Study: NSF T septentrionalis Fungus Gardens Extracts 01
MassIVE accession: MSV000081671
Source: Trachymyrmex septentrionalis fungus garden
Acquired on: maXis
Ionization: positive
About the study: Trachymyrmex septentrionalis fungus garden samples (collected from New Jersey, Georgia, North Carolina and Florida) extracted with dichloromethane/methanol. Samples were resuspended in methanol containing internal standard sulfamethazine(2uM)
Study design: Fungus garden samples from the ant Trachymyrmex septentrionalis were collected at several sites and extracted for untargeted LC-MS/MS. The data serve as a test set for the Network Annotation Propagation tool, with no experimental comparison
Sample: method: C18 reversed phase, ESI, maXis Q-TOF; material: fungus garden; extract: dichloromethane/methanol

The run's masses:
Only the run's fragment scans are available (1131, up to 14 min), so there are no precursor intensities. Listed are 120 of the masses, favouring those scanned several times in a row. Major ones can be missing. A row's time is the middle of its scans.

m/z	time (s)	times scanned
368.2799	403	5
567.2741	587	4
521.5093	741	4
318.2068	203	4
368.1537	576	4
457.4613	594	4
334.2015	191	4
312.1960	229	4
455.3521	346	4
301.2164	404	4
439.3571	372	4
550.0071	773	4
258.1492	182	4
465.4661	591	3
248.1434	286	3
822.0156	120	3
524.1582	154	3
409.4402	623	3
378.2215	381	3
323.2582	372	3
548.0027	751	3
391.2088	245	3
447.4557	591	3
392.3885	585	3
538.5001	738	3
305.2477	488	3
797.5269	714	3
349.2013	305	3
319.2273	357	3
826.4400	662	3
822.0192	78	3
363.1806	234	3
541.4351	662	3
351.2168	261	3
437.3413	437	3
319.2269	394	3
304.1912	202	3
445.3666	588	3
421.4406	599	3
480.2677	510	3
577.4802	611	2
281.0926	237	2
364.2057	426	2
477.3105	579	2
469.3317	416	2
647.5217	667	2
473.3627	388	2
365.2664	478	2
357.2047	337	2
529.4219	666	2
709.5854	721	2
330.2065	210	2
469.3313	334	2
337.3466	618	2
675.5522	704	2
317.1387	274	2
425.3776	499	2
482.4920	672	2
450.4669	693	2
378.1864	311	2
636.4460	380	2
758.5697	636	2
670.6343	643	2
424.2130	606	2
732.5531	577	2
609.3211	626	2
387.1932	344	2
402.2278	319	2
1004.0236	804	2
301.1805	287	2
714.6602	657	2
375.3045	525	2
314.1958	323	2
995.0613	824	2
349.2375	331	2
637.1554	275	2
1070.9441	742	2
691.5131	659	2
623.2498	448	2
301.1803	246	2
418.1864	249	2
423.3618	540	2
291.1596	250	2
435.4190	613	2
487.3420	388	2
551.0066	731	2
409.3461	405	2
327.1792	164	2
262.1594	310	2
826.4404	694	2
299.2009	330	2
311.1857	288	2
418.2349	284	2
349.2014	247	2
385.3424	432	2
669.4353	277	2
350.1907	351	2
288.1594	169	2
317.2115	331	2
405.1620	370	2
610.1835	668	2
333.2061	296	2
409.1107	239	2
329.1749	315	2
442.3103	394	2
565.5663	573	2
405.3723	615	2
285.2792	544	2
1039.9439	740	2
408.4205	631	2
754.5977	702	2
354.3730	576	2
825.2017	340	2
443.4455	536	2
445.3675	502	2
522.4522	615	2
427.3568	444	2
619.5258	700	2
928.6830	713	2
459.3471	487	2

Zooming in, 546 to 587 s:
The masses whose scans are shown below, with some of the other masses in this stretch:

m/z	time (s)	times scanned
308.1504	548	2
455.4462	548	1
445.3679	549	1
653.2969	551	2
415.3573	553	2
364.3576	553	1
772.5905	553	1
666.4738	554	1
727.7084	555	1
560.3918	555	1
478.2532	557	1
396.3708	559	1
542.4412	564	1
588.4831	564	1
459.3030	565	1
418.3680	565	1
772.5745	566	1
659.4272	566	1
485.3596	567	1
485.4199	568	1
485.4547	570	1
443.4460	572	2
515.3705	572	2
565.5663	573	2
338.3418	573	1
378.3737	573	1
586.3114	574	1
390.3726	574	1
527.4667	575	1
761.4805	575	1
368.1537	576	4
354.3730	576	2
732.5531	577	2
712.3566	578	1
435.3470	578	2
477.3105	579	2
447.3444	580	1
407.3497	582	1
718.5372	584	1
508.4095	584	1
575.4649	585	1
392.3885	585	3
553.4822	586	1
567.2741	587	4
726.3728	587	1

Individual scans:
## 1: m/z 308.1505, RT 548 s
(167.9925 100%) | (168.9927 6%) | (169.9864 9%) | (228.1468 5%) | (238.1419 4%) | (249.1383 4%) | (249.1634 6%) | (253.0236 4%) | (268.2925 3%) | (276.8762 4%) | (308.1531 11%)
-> Best ion formula, uncertain: C17H26NS2+. This scan alone may not settle the call.
Assigned peaks:
  308.1531 = C17H26NS2+ (precursor)
  167.9925 = C7H6NS2+
Possible structures for C17H25NS2 [M+H]+ (probability):
  2-decylsulfanyl-1,3-benzothiazole, CCCCCCCCCCSc1nc2ccccc2s1: 24%
  other: 76%

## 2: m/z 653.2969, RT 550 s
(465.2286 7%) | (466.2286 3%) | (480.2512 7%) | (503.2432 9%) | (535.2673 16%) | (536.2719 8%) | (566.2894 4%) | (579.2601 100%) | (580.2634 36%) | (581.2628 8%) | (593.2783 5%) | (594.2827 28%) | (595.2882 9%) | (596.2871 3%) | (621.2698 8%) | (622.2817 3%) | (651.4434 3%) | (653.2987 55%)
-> Ion C37H41N4O7+, likely [M+H]+ of C37H40N4O7; structure open.
Assigned peaks:
  653.2987 = C37H41N4O7+ (precursor)
  621.2698 = C36H37N4O6+
  579.2601 = C34H35N4O5+
Possible structures for C37H40N4O7 [M+H]+ (probability):
  C=Cc1c2[nH]c(c1C)C=C1N=C(C(=C(O)C(=O)OC)C3=NC(=CC4=NC(=C2)C(C)=C4CC)C(C)=C3C(=O)OC)C(CCC(=O)OC)C1C: 13%
  other: 87%

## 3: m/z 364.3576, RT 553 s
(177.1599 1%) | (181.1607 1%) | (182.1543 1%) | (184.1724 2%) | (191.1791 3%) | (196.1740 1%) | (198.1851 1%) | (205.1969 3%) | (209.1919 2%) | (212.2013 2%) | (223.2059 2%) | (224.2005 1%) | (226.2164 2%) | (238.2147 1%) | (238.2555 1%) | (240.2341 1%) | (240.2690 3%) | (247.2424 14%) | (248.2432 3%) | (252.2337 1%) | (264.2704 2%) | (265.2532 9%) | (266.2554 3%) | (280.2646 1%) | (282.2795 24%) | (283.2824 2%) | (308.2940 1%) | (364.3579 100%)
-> A weak lead: FA 18:1 amide of cyclohexylamine, C24H45NO, [M+H]+.
Assigned peaks:
  364.3579 = C24H46NO+ (precursor)
  308.2940 = C20H38NO+
  282.2795 = C18H36NO+
  265.2532 = C18H33O+
  247.2424 = C18H31+
  240.2690 = C16H34N+
  226.2164 = C14H28NO+
  224.2005 = C14H26NO+
  223.2059 = C15H27O+
  212.2013 = C13H26NO+
  198.1851 = C12H24NO+
  191.1791 = C14H23+
  182.1543 = C11H20NO+

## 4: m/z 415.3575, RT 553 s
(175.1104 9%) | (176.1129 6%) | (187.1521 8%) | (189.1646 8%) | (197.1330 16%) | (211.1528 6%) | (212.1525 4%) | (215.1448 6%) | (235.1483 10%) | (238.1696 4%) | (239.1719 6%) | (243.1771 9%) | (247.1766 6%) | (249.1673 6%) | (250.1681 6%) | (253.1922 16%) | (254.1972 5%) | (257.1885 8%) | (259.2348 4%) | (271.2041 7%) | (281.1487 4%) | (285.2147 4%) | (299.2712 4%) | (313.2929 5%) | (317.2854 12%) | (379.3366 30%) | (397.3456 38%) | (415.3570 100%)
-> The ion is C28H47O2+.

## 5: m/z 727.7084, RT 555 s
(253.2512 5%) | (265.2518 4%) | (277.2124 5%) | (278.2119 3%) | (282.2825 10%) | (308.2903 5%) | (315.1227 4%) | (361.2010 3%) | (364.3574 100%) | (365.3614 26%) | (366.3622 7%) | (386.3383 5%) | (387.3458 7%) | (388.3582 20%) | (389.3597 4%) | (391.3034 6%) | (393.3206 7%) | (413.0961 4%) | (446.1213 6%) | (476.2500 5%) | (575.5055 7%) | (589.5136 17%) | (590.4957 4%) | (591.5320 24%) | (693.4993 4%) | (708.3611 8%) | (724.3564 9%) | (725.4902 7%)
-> Elutes with scan 3, and together they fit one molecule, C24H45NO, as [M+H]+ there and [2M+H]+ here. That would make the ion C48H91N2O2+.
Assigned peaks:
  388.3582 = C26H46NO+
  364.3574 = C24H46NO+
  265.2518 = C18H33O+
  253.2512 = C17H33O+

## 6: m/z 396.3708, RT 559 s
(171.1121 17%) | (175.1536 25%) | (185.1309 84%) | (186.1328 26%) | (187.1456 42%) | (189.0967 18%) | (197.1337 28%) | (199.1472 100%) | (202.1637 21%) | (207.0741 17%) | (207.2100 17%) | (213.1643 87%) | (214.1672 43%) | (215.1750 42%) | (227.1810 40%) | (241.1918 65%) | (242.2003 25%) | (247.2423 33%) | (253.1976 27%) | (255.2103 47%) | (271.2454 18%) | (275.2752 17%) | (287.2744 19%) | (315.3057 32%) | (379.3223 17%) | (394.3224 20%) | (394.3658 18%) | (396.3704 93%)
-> No annotation.

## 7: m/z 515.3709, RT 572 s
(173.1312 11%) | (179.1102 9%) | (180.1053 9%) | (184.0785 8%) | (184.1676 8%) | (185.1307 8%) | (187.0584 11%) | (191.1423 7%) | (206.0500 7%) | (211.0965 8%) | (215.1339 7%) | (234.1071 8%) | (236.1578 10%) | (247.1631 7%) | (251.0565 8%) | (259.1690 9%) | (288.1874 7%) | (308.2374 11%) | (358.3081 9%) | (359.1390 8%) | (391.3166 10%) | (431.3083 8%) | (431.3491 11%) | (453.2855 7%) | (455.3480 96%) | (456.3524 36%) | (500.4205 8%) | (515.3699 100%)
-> Ion C30H52NaO5+, likely [M+Na]+ of C30H52O5; structure open.
Assigned peaks:
  515.3699 = C30H52NaO5+ (precursor)
  455.3480 = C28H48NaO3+
  431.3491 = C26H48NaO3+
  391.3166 = C23H44NaO3+
  259.1690 = C17H23O2+
  211.0965 = C11H15O4+
  191.1423 = C13H19O+
  187.0584 = C6H12NaO5+
Possible structures for C30H52O5 [M+Na]+ (probability):
  25-acetoxy-ergosta-3beta,5alpha,6beta-triol, CC(=O)OC(C)(C)C(C)CCC(C)C1CCC2C3CC(O)C4(O)CC(O)CCC4(C)C3CCC12C: 20%
  CC(=O)OC(C)(C)C(C)CCC(C)C1CCC2C3CC(O)C4CC(O)CCC4(C)C3(O)CCC12C: 10%
  other: 70%

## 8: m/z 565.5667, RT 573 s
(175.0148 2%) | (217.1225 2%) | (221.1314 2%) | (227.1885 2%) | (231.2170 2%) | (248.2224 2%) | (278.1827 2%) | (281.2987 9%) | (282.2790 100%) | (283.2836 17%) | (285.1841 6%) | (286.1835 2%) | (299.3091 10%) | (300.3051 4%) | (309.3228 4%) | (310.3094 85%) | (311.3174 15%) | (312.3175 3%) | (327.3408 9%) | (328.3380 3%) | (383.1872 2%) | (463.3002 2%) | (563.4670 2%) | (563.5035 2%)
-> Likely N-[2-(hexadecanoylamino)ethyl]octadecanamide, CCCCCCCCCCCCCCCCCC(=O)NCCNC(=O)CCCCCCCCCCCCCCC or a close isomer (C36H72N2O2, [M+H]+). Likely class: Fatty Acyls. This scan alone may not settle the call.
Assigned peaks:
  310.3094 = C20H40NO+
  282.2790 = C18H36NO+

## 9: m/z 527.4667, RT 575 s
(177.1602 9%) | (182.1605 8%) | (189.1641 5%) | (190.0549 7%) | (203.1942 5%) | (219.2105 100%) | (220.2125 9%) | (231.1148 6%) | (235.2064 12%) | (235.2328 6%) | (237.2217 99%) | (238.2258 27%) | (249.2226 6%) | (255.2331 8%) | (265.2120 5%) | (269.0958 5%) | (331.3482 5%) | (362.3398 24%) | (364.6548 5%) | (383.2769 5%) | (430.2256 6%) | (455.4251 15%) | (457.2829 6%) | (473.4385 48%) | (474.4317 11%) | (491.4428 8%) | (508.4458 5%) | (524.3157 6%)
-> The ion is C32H63O5+.
Assigned peaks:
  455.4251 = C32H55O+
  237.2217 = C16H29O+
  235.2064 = C16H27O+
  219.2105 = C16H27+
  189.1641 = C14H21+

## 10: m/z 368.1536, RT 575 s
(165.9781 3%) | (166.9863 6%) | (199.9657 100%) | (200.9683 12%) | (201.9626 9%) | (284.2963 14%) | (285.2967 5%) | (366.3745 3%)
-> Best ion formula, uncertain: C19H30NS3+. Much of the strong signal is not assigned to this ion.

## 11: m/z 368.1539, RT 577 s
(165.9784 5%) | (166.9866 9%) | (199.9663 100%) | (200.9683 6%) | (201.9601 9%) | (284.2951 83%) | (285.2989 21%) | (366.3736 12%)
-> Best ion formula, uncertain: C19H30NS3+. Much of the strong signal is not assigned to this ion.

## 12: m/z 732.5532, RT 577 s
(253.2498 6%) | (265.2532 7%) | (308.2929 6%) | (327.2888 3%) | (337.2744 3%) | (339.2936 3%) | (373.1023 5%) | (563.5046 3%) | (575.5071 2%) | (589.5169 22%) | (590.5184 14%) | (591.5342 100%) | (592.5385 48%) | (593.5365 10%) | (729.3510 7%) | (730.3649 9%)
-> PE 35:1, C40H78NO8P, [M+H]+; phosphatidylethanolamine by its class-specific fragments.
Assigned peaks:
  591.5342 = C38H71O4+
  589.5169 = C38H69O4+
  265.2532 = C18H33O+

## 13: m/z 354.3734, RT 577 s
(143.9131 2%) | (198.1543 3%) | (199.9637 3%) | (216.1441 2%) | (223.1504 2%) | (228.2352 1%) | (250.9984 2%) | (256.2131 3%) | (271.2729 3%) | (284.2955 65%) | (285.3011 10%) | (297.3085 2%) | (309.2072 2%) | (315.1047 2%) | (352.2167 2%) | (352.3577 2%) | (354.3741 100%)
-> Ion C23H48NO+, likely [M+H]+ of C23H47NO; structure open. This scan alone may not settle the call.
Assigned peaks:
  354.3741 = C23H48NO+ (precursor)
  284.2955 = C18H38NO+

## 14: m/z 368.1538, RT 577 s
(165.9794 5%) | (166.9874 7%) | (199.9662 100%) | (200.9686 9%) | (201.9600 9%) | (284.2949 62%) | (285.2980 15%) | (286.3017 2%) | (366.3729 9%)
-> Best ion formula, uncertain: C19H30NS3+. Much of the strong signal is not assigned to this ion.

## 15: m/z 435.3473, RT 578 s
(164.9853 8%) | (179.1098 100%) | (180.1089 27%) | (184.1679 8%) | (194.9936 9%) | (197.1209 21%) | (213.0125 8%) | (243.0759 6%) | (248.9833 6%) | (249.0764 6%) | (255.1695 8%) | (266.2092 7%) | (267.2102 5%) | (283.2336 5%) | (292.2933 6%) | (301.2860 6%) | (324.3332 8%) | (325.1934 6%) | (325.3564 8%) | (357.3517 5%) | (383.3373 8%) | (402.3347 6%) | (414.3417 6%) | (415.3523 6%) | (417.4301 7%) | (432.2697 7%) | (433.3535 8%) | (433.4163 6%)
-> Best ion formula, uncertain: C27H47O4+. Much of the strong signal is not assigned to this ion.

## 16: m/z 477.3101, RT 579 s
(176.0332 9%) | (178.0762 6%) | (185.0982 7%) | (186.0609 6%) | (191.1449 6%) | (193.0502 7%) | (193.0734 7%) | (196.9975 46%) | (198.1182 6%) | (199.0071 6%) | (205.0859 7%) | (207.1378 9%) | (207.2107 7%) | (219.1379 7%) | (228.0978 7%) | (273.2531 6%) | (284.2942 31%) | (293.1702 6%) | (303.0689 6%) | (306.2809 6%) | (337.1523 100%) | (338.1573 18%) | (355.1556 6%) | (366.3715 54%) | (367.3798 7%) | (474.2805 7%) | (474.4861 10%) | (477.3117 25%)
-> Best ion formula, uncertain: C26H47NaO4P+.
Assigned peaks:
  477.3117 = C26H47NaO4P+ (precursor)
  337.1523 = C16H27NaO4P+
  207.2107 = C15H27+
  196.9975 = C6H7NaO4P+
Possible structures for C26H47O4P [M+Na]+ (probability):
  bis(8-methylnonyl) phenyl phosphate, CC(C)CCCCCCCOP(=O)(OCCCCCCCC(C)C)Oc1ccccc1: 31%
  other: 69%

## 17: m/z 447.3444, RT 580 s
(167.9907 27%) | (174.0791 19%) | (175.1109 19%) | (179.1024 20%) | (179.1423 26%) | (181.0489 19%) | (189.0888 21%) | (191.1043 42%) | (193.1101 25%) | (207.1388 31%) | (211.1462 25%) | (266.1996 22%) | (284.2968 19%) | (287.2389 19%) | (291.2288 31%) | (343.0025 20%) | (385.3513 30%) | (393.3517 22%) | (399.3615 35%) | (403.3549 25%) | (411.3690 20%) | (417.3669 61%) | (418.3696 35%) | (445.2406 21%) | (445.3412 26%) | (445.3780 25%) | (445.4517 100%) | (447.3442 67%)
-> Neutral losses: HCl to 411.3690, CO2 to 403.3549.

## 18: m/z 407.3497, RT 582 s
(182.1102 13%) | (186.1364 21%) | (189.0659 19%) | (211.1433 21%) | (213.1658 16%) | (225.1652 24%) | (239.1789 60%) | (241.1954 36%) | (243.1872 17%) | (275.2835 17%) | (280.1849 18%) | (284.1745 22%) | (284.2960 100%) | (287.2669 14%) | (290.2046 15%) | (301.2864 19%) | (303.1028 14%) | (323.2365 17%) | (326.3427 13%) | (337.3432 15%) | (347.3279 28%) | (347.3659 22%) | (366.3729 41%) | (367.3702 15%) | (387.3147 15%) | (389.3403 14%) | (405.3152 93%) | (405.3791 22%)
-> Neutral losses: H2O to 389.3403, C2H4O2 to 347.3279.

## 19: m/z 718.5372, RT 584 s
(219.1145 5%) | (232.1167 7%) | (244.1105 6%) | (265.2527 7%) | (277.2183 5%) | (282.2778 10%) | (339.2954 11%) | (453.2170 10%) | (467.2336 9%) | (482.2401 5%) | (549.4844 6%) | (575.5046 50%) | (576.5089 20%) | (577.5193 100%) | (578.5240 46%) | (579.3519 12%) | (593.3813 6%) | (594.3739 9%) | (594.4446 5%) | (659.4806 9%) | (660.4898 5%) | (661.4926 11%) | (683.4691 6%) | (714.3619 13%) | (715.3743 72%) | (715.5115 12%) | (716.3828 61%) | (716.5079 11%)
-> PE 34:1, C39H76NO8P, [M+H]+; phosphatidylethanolamine by its class-specific fragments.
Assigned peaks:
  577.5193 = C37H69O4+
  575.5046 = C37H67O4+
  282.2778 = C18H36NO+
  265.2527 = C18H33O+
  244.1105 = C11H19NO3P+
  232.1167 = C10H18NO5+
  219.1145 = C10H20O3P+

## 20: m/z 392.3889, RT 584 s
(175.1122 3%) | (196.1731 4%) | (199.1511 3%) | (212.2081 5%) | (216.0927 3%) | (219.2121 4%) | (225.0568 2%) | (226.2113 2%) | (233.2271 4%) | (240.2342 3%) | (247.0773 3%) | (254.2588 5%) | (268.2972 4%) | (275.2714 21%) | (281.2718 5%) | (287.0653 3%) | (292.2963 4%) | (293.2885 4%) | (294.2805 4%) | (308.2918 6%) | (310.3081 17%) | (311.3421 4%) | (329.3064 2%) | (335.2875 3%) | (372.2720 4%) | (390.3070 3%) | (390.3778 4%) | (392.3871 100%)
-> Best ion formula, uncertain: C26H50NO+. This scan alone may not settle the call.

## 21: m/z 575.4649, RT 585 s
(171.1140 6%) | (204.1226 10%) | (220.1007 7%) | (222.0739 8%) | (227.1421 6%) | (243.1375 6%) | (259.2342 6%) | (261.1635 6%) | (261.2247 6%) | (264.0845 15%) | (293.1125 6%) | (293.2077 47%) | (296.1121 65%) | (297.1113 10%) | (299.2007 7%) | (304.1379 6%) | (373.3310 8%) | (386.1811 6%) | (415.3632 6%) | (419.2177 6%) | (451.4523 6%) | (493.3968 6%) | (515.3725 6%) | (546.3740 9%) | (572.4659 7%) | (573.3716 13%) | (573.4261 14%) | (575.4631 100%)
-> Best ion formula, uncertain: C34H64NaO5+. This ion alone may not settle the call.

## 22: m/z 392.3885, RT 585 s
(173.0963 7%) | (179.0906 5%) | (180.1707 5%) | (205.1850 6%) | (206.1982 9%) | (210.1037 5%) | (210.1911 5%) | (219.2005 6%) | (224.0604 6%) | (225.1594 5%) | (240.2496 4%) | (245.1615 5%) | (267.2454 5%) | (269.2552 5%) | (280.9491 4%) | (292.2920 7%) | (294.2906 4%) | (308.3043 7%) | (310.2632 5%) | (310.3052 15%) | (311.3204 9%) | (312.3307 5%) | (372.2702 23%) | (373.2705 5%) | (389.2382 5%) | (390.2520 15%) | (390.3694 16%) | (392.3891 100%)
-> The ion is C26H50NO+. This scan alone may not settle the call.

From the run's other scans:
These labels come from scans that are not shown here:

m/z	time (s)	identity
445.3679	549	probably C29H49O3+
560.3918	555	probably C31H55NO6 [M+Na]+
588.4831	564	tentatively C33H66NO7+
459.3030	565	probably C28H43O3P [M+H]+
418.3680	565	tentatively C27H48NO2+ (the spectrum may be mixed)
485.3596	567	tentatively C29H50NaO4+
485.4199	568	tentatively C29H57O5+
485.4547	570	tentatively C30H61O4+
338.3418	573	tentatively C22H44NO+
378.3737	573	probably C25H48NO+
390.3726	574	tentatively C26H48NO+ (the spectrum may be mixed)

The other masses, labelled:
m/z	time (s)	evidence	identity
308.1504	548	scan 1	tentatively C17H26NS2+
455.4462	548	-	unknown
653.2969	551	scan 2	probably C37H40N4O7 [M+H]+
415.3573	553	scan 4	probably C28H47O2+
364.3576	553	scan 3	tentatively FA 18:1 amide of cyclohexylamine, C24H45NO [M+H]+, usually a lab contaminant
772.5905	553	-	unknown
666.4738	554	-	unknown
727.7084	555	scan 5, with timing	probably [2M+H]+ of the molecule that gives 364.3576 (tentatively FA 18:1 amide of cyclohexylamine), usually a lab contaminant
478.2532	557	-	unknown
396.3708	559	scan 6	unknown
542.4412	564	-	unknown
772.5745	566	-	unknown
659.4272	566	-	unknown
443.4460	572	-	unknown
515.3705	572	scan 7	probably C30H52O5 [M+Na]+
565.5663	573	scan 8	likely N-[2-(hexadecanoylamino)ethyl]octadecanamide or an isomer, C36H72N2O2 [M+H]+, usually a lab contaminant
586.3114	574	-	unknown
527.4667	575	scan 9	C32H63O5+
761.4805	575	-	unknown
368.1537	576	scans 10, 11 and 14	tentatively C19H30NS3+ (the spectrum may be mixed)
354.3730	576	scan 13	probably C23H47NO [M+H]+
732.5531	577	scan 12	PE 35:1, C40H78NO8P [M+H]+
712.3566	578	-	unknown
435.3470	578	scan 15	tentatively C27H47O4+ (the spectrum may be mixed)
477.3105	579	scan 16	tentatively C26H47NaO4P+
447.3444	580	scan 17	unknown
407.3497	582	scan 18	unknown
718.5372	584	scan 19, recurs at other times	PE 34:1, C39H76NO8P [M+H]+ (perhaps background, or a peak's tail)
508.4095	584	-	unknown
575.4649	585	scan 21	tentatively C34H64NaO5+
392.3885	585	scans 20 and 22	tentatively C26H50NO+
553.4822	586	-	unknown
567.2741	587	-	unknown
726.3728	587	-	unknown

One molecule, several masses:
- At 553 s, 2 masses probably come from one molecule, tentatively FA 18:1 amide of cyclohexylamine (C24H45NO), usually a lab contaminant: 364.3576 [M+H]+ and 727.7084 [2M+H]+.